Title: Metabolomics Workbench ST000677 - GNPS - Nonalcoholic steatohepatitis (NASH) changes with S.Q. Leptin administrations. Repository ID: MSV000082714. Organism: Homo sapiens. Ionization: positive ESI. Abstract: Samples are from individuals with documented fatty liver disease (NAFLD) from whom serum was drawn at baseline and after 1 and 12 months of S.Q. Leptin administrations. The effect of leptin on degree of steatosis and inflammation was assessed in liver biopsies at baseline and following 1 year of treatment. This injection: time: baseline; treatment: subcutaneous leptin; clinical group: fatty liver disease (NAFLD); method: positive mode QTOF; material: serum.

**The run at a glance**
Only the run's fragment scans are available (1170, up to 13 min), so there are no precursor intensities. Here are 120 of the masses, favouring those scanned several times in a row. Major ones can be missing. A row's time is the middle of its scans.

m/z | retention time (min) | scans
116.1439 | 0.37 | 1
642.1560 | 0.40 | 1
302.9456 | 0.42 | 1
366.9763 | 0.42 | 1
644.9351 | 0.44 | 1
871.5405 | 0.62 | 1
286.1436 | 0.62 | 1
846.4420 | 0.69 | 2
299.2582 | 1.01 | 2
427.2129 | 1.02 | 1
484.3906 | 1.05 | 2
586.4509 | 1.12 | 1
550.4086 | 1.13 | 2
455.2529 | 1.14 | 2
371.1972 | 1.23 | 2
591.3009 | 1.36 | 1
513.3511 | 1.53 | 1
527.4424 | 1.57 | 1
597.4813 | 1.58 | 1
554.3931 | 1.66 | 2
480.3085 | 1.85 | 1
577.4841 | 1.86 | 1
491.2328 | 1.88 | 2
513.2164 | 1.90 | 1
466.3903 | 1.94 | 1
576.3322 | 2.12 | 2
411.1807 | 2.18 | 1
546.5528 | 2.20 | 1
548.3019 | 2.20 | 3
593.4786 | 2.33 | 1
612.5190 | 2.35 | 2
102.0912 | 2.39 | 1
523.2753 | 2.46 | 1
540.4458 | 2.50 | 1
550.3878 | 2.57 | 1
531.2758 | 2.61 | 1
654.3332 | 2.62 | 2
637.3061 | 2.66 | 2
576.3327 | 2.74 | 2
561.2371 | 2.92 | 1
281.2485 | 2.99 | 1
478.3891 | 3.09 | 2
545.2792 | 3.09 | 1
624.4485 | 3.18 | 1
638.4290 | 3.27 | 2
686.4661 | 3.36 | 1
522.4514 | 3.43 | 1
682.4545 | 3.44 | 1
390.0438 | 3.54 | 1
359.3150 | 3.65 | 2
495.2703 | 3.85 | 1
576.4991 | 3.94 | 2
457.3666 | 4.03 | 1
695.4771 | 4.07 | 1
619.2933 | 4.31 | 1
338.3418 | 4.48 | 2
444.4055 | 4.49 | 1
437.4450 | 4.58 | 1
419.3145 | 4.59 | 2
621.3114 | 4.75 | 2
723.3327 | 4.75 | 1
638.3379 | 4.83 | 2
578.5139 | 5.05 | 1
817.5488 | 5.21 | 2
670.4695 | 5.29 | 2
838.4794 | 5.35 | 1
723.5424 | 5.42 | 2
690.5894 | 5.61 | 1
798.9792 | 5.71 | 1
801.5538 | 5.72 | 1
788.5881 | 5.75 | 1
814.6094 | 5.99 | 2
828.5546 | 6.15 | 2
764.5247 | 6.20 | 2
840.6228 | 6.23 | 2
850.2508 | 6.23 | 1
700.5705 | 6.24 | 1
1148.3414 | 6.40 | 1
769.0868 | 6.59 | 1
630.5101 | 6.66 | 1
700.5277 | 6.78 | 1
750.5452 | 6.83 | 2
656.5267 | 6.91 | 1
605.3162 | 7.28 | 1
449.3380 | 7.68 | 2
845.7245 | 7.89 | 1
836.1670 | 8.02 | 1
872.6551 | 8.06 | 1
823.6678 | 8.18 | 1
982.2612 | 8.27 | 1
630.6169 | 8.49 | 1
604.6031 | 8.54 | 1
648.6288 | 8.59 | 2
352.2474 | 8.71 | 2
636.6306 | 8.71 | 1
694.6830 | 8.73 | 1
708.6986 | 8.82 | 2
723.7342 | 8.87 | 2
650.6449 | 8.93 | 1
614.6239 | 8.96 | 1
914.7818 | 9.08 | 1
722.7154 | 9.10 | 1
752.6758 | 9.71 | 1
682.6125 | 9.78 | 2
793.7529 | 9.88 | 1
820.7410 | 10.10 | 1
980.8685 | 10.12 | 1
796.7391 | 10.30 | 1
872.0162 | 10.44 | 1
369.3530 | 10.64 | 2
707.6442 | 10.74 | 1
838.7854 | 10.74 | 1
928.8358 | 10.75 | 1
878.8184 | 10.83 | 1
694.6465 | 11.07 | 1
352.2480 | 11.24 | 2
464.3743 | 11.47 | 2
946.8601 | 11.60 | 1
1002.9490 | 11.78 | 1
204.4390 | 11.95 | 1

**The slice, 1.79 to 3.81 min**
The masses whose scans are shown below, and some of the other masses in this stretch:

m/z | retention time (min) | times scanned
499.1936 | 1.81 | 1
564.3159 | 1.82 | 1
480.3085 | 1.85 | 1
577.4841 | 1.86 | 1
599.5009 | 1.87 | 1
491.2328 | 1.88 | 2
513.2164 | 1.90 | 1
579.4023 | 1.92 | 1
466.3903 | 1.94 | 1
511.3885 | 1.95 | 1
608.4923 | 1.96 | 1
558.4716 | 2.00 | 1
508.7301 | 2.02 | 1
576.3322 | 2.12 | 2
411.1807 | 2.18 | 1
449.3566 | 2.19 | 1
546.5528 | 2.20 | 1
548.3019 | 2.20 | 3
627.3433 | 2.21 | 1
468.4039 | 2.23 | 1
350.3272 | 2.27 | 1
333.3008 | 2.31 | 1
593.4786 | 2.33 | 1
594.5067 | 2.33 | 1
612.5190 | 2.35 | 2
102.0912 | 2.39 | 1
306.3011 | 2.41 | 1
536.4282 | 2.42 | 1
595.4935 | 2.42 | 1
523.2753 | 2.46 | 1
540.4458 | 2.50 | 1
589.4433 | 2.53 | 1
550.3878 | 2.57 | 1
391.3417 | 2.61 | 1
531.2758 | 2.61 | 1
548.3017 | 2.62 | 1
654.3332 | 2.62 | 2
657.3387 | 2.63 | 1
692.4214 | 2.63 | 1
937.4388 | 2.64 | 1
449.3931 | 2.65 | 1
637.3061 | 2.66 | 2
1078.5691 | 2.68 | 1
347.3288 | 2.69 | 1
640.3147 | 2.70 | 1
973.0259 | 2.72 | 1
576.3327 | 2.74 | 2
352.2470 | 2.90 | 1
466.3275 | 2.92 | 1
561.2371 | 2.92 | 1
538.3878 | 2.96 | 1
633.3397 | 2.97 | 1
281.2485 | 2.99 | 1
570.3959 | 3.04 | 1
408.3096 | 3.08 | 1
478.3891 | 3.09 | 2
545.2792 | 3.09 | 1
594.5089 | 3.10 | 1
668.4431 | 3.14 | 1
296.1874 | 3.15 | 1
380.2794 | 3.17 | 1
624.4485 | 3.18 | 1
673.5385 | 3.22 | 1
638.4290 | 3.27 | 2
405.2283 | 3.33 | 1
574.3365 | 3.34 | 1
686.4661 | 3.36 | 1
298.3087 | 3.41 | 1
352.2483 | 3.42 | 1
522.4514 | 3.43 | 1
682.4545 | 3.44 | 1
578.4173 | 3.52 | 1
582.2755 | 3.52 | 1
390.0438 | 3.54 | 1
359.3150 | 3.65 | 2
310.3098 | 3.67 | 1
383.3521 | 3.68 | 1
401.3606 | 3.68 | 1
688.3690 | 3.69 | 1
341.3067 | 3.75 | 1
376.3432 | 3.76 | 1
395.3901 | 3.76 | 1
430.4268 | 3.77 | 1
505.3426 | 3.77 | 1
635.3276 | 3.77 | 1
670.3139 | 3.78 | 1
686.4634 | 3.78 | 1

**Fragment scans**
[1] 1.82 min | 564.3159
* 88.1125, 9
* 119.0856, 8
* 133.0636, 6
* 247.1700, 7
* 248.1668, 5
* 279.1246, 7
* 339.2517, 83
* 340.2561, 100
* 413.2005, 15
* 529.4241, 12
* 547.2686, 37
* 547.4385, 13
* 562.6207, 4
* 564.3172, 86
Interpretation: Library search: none. Formula: undetermined. By mass alone: 119.0856 C9H11+, 88.1125 C5H14N+.

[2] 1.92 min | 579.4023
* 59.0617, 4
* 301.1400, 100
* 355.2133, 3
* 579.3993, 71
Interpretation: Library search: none. Tentative formulas, best first: C32H55N2O7+ 0.08.

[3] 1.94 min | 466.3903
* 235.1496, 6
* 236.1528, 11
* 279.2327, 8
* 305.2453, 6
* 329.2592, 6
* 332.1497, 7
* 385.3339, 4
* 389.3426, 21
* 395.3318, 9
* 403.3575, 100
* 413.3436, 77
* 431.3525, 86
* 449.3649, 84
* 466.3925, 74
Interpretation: Ion formula probably C28H52NO4+.
Annotated peaks:
466.3925: C28H52NO4+ (precursor)
449.3649: C28H49O4+ (NH3 lost)
431.3525: C28H47O3+ (H2O + NH3 lost)
413.3436: C28H45O2+ (2 H2O + NH3 lost)
403.3575: C27H47O2+ (CH5NO2 lost)
395.3318: C28H43O+
389.3426: C26H45O2+ (C2H7NO2 lost)
279.2327: C18H31O2+ (C10H21NO2 lost)
235.1496: C18H19+

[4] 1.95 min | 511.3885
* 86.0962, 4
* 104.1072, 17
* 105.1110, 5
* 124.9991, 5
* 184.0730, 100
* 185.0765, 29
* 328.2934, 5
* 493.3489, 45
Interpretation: Likely formula C25H52NO6P ([M+NH4]+, ion C25H56N2O6P+). Class: Glycerophospholipids.
Annotated peaks:
184.0730: C5H15NO4P+
104.1072: C5H14NO+

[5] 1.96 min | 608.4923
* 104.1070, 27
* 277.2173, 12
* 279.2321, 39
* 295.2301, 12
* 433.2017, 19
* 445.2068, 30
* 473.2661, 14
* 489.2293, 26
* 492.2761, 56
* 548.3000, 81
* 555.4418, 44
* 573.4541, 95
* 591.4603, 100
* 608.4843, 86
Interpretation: Ion formula C36H66NO6+; adduct and structure open.
Annotated peaks:
608.4843: C36H66NO6+ (precursor)
591.4603: C36H63O6+ (NH3 lost)
573.4541: C36H61O5+ (H2O + NH3 lost)
555.4418: C36H59O4+ (2 H2O + NH3 lost)
295.2301: C21H29N+•
279.2321: C18H31O2+
277.2173: C18H29O2+

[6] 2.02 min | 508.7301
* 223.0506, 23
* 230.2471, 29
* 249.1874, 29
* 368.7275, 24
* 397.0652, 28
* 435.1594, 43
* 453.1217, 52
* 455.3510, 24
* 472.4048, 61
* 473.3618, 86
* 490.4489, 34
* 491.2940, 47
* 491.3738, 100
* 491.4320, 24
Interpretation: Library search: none. Formula: undetermined.

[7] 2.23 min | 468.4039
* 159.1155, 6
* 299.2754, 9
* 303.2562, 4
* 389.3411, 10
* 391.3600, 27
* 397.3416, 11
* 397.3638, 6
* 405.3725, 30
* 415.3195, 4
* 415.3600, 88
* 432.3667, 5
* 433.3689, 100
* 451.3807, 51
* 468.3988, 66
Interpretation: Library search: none. Tentative formulas, best first: C28H54NO4+ 0.89. If C28H54NO4+: fragment formulas: 451.3807 C28H51O4+, 433.3689 C28H49O3+, 415.3600 C28H47O2+, 405.3725 C27H49O2+, 389.3411 C26H45O2+.

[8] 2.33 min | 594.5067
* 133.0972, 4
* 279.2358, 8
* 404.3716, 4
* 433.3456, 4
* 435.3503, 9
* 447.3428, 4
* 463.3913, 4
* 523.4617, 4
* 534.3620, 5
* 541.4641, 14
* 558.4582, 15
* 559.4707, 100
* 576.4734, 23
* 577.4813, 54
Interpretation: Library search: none. Formula: undetermined. Mass differences fit NH3 to 577.4813, H2O + NH3 to 559.4707.

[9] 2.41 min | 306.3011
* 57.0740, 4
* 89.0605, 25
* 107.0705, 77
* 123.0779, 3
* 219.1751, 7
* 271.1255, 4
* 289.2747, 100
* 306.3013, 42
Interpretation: Likely formula C17H36O3 ([M+NH4]+, ion C17H40NO3+). Class: Organooxygen compounds.
Ranked candidates for C17H36O3 [M+NH4]+:
0.44 2-(2-tridecoxyethoxy)ethanol, CCCCCCCCCCCCCOCCOCCO
0.03 2-[2-(11-methyldodecoxy)ethoxy]ethanol, CC(C)CCCCCCCCCCOCCOCCO
0.53 something else
Annotated peaks:
306.3013: C17H40NO3+ (precursor)
289.2747: C17H37O3+ (NH3 lost)
107.0705: C4H11O3+ (C13H29N lost)

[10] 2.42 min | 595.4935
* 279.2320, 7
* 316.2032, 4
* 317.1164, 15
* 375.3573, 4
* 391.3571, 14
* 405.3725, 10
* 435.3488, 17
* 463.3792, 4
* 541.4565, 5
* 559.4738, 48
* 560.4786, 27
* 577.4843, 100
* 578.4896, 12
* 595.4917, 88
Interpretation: Ion formula C36H67O6+; adduct and structure open.
Annotated peaks:
595.4917: C36H67O6+ (precursor)
577.4843: C36H65O5+ (H2O lost)
560.4786: C36H64O4+•
559.4738: C36H63O4+ (2 H2O lost)
435.3488: C27H47O4+ (C9H20O2 lost)
405.3725: C27H49O2+ (C9H18O4 lost)
391.3571: C26H47O2+
279.2320: C18H31O2+

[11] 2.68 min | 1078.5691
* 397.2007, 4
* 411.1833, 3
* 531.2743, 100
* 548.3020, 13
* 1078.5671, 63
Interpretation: Ion formula probably C66H80NO12+. This ion alone may not settle the call. Much of the strong signal is not assigned to this ion.

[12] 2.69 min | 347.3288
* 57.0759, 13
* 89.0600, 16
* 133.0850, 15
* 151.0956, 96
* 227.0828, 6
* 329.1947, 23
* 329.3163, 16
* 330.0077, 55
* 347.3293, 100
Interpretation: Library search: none. Formula: undetermined. Mass differences fit H2O to 329.3163. By mass alone: 89.0600 C4H9O2+. Often a marker: 89.0600 (polyethylene glycol unit); isomers are possible.

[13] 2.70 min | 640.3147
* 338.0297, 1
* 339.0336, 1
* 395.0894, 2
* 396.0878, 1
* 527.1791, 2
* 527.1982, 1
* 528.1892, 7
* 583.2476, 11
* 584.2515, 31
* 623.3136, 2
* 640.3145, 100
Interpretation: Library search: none. Formula: undetermined. Mass differences fit C4H8 to 584.2515.

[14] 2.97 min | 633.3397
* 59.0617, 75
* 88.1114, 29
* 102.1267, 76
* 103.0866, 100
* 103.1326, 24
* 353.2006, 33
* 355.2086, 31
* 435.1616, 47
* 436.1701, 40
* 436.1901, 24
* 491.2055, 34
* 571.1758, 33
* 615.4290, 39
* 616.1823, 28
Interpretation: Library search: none. Formula: undetermined. By mass alone: 103.0866 C4H11N2O+, 102.1267 C6H16N+, 88.1114 C5H14N+.

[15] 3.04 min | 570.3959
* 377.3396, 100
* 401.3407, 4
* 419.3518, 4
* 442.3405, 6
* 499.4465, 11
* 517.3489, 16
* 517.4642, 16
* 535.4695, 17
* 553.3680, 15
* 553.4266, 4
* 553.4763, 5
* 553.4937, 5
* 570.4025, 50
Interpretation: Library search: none. Tentative formulas, best first: C38H52NO3+ 0.48. Mass differences fit NH3 to 553.3680.

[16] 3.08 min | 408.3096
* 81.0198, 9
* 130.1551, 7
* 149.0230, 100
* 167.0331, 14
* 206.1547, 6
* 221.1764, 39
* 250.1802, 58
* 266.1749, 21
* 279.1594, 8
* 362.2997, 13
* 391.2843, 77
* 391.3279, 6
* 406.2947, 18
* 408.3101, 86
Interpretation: Ion formula C24H42NO4+; adduct and structure open. Class: Benzene and substituted derivatives.
Annotated peaks:
408.3101: C24H42NO4+ (precursor)
391.2843: C24H39O4+ (NH3 lost)
279.1594: C16H23O4+ (C8H19N lost)
266.1749: C15H24NO3+ (C9H18O lost)
250.1802: C15H24NO2+ (C9H18O2 lost)
221.1764: C14H23NO+•
206.1547: C13H20NO+
167.0331: C8H7O4+
149.0230: C8H5O3+

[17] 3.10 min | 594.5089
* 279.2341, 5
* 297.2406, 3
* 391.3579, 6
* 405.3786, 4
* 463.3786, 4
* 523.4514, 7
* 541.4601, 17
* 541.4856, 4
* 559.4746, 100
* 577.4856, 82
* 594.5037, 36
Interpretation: Likely formula C36H64O5 ([M+NH4]+, ion C36H68NO5+).
Annotated peaks:
594.5037: C36H68NO5+ (precursor)
577.4856: C36H65O5+ (NH3 lost)
559.4746: C36H63O4+ (H2O + NH3 lost)
541.4601: C36H61O3+ (2 H2O + NH3 lost)
523.4514: C36H59O2+
391.3579: C26H47O2+

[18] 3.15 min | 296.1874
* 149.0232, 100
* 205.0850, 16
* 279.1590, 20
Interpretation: [M+NH4]+ of C16H22O4; probably Dibutyl phthalate, CCCCOC(=O)c1ccccc1C(=O)OCCCC or a near isomer. Class: Benzene and substituted derivatives.
Ranked candidates for C16H22O4 [M+NH4]+:
0.45 Dibutyl phthalate, CCCCOC(=O)c1ccccc1C(=O)OCCCC
0.03 Diisobutyl phthalate, CC(C)COC(=O)c1ccccc1C(=O)OCC(C)C
0.52 something else
Annotated peaks:
279.1590: C16H23O4+ (NH3 lost)
149.0232: C8H5O3+

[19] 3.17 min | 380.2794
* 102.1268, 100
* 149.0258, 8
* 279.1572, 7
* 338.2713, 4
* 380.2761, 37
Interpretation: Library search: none. Tentative formulas, best first: C22H38NO4+ 0.68. If C22H38NO4+: fragments: 338.2713 C20H36NO3+, 102.1268 C6H16N+.

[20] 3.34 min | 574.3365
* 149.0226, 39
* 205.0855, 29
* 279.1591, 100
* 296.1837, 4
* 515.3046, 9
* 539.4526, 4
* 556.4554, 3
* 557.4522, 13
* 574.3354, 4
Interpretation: Ion formula C32H48NO8+; adduct and structure open. This ion alone may not settle the call.
Annotated peaks:
574.3354: C32H48NO8+ (precursor)
279.1591: C16H23O4+
205.0855: C12H13O3+
149.0226: C8H5O3+

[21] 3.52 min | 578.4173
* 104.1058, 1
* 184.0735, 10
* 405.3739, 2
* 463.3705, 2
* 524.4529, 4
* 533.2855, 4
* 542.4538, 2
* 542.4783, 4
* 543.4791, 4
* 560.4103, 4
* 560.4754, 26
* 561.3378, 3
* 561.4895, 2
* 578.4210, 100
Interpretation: [M+H]+ of LPC 22:1, C30H60NO7P (rule-based lipid annotation).
Annotated peaks:
578.4210: C30H61NO7P+ (precursor)
560.4103: C30H59NO6P+ (H2O lost)
405.3739: C27H49O2+
184.0735: C5H15NO4P+

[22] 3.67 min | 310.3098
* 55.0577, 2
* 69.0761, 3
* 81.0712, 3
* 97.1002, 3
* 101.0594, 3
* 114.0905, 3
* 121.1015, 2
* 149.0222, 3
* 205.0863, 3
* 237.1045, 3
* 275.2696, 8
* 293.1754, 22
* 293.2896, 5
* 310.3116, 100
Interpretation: Ion formula probably C20H40NO+. The call may need more than this one scan.

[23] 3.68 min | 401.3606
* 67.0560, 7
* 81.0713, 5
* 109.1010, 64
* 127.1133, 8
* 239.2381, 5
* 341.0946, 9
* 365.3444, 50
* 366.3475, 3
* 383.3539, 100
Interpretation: Likely formula C24H48O4 ([M+H]+, ion C24H49O4+). Class: Fatty Acyls.
Annotated peaks:
383.3539: C24H47O3+ (H2O lost)
239.2381: C16H31O+ (C8H18O3 lost)
109.1010: C8H13+

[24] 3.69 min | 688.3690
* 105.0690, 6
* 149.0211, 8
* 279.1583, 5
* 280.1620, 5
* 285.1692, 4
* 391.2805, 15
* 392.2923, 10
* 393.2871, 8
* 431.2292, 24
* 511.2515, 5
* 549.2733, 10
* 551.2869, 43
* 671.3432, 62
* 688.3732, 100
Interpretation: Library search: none. Formula: undetermined. Mass differences fit NH3 to 671.3432.

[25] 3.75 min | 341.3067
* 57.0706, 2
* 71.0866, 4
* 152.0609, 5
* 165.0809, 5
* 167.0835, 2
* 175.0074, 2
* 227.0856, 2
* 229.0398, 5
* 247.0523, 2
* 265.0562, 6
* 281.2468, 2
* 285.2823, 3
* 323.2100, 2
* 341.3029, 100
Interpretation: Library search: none. Formula: undetermined. By mass alone: 71.0866 C5H11+, 57.0706 C4H9+.

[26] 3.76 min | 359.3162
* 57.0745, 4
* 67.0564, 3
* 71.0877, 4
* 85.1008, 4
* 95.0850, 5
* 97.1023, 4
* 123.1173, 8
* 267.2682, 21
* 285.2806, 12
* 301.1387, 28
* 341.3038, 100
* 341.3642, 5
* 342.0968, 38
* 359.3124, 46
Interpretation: A weak lead: MG 18:0, C21H42O4, [M+H]+. This scan alone may not settle the call.
Annotated peaks:
359.3124: C21H43O4+ (precursor)
341.3038: C21H41O3+ (H2O lost)
285.2806: C18H37O2+ (C3H6O2 lost)
267.2682: C18H35O+ (C3H8O3 lost)
123.1173: C9H15+
95.0850: C7H11+
85.1008: C6H13+

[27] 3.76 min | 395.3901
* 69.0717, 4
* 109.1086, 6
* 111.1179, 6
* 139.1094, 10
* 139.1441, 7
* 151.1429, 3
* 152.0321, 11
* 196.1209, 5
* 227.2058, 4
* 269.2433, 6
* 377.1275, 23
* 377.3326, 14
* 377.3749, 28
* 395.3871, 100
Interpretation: Ion formula probably C26H51O2+.

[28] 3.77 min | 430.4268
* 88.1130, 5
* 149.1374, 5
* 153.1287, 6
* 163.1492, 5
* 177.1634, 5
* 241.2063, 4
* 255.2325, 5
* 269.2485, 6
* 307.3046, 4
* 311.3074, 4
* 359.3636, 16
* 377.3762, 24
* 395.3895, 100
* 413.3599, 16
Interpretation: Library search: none. Tentative formulas, best first: C26H56NO3+ 0.56. If right, neutral C26H55NO3, [M+H]+. If C26H56NO3+: peaks explained: 395.3895 C26H51O2+, 377.3762 C26H49O+, 177.1634 C13H21+, 163.1492 C12H19+, 88.1130 C5H14N+. Mass differences fit H2O + NH3 to 395.3895.

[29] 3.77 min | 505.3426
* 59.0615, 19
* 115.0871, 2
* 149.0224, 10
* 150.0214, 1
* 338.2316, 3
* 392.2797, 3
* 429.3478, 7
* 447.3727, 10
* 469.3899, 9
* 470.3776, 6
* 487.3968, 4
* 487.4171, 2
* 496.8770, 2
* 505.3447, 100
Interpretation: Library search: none. Formula: undetermined. By mass alone: 115.0871 C5H11N2O+, 59.0615 C2H7N2+.

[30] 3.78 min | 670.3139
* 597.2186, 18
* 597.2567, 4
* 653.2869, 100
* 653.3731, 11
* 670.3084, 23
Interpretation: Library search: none. Tentative formulas, best first: C36H43F3N3O6+ 0.11. Mass differences fit NH3 to 653.2869.

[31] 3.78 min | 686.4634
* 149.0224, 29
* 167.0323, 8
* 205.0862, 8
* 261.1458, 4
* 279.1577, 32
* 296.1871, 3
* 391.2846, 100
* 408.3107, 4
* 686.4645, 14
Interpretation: Ion formula probably C40H64NO8+. This ion alone may not settle the call.
Annotated peaks:
686.4645: C40H64NO8+ (precursor)
408.3107: C24H42NO4+
391.2846: C24H39O4+
279.1577: C16H23O4+
205.0862: C12H13O3+
149.0224: C8H5O3+

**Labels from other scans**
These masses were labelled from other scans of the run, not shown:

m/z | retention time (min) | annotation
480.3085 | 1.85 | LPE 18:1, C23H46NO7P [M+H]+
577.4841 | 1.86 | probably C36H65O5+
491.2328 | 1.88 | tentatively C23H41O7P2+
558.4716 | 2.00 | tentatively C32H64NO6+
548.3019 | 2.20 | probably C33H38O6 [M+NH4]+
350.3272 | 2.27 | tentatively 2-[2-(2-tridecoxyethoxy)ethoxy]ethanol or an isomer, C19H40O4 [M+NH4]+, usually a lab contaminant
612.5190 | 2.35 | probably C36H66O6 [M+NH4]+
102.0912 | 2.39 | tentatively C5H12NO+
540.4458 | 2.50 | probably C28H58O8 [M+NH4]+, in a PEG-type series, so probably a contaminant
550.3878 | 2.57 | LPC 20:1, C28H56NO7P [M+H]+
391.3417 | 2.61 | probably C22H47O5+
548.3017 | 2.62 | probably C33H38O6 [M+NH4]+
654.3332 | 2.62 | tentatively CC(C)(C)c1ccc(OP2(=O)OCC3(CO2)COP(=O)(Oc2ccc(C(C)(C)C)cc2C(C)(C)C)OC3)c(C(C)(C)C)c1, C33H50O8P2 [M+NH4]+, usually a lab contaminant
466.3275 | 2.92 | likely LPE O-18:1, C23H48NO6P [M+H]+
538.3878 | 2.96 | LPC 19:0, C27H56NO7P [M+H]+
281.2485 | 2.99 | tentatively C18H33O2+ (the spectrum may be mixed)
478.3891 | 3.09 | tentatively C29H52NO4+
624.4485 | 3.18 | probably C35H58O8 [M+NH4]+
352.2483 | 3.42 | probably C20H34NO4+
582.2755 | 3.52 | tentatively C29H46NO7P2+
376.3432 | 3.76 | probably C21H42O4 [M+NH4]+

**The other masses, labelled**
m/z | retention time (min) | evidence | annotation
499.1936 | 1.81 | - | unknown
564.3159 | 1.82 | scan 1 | unknown
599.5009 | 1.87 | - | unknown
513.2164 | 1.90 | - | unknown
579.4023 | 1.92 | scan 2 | unknown
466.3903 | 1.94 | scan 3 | tentatively C28H52NO4+
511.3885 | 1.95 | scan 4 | probably C25H52NO6P [M+NH4]+
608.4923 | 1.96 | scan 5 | C36H66NO6+
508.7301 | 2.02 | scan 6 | unknown
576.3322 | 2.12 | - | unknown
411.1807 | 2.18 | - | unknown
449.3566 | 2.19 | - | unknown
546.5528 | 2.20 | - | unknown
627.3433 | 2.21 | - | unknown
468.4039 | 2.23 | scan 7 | unknown
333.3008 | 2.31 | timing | probably [M+H]+ of the molecule that gives 350.3272 (tentatively 2-[2-(2-tridecoxyethoxy)ethoxy]ethanol or an isomer), usually a lab contaminant
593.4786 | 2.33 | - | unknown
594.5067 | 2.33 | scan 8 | unknown
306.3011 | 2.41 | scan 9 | probably C17H36O3 [M+NH4]+, in a PEG-type series, so probably a contaminant
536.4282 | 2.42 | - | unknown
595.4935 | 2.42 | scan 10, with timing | probably [M+H]+ of the molecule that gives 612.5190 (C36H66O6)
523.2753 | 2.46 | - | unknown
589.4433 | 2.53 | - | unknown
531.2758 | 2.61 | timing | probably [M+H]+ of the molecule that gives 548.3017 (C33H38O6)
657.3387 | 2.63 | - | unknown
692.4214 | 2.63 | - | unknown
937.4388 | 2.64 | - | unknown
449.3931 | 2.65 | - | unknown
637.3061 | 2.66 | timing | probably [M+H]+ of the molecule that gives 654.3332 (C33H50O8P2), usually a lab contaminant
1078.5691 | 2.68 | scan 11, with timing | probably [2M+NH4]+ of the molecule that gives 548.3017 (C33H38O6)
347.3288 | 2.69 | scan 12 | unknown
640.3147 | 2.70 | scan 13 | unknown
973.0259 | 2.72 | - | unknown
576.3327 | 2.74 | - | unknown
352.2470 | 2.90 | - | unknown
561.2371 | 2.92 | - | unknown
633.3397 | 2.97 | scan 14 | unknown
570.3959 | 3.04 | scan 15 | unknown
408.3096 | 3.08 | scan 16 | C24H42NO4+
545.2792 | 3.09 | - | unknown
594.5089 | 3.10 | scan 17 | probably C36H64O5 [M+NH4]+
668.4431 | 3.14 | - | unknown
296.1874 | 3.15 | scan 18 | likely Dibutyl phthalate or an isomer, C16H22O4 [M+NH4]+, usually a lab contaminant
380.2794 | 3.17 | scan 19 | unknown
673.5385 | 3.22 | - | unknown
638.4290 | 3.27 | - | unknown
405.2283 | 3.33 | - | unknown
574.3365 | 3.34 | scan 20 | probably C32H48NO8+
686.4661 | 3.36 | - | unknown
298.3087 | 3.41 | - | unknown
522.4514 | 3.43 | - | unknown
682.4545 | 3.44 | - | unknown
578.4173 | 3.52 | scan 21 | LPC 22:1, C30H60NO7P [M+H]+
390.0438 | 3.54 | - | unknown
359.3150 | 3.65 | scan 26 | tentatively MG 18:0, C21H42O4 [M+H]+
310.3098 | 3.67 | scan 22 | tentatively C20H40NO+
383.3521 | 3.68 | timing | probably [M+H-H2O]+ of the molecule that gives 401.3606 (C24H48O4)
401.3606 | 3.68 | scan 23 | probably C24H48O4 [M+H]+
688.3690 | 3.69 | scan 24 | unknown
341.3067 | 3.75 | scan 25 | unknown
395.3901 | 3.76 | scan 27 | tentatively C26H51O2+
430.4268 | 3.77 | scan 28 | unknown
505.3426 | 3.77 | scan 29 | unknown
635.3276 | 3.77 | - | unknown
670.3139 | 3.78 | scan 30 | unknown
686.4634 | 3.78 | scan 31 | tentatively C40H64NO8+

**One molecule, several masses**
- At 2.27 min, 2 masses probably come from one molecule, tentatively 2-[2-(2-tridecoxyethoxy)ethoxy]ethanol or an isomer (C19H40O4), usually a lab contaminant: 350.3272 [M+NH4]+ and 333.3008 [M+H]+.
- At 2.35 min, 2 masses probably come from one molecule, C36H66O6: 612.5190 [M+NH4]+ and 595.4935 [M+H]+.
- At 2.62 min, 3 masses probably come from one molecule, C33H38O6: 548.3017 [M+NH4]+, 531.2758 [M+H]+ and 1078.5691 [2M+NH4]+.
- At 2.62 min, 2 masses probably come from one molecule, tentatively CC(C)(C)c1ccc(OP2(=O)OCC3(CO2)COP(=O)(Oc2ccc(C(C)(C)C)cc2C(C)(C)C)OC3)c(C(C)(C)C)c1 (C33H50O8P2), usually a lab contaminant: 654.3332 [M+NH4]+ and 637.3061 [M+H]+.
- At 3.68 min, 2 masses probably come from one molecule, C24H48O4: 401.3606 [M+H]+ and 383.3521 [M+H-H2O]+.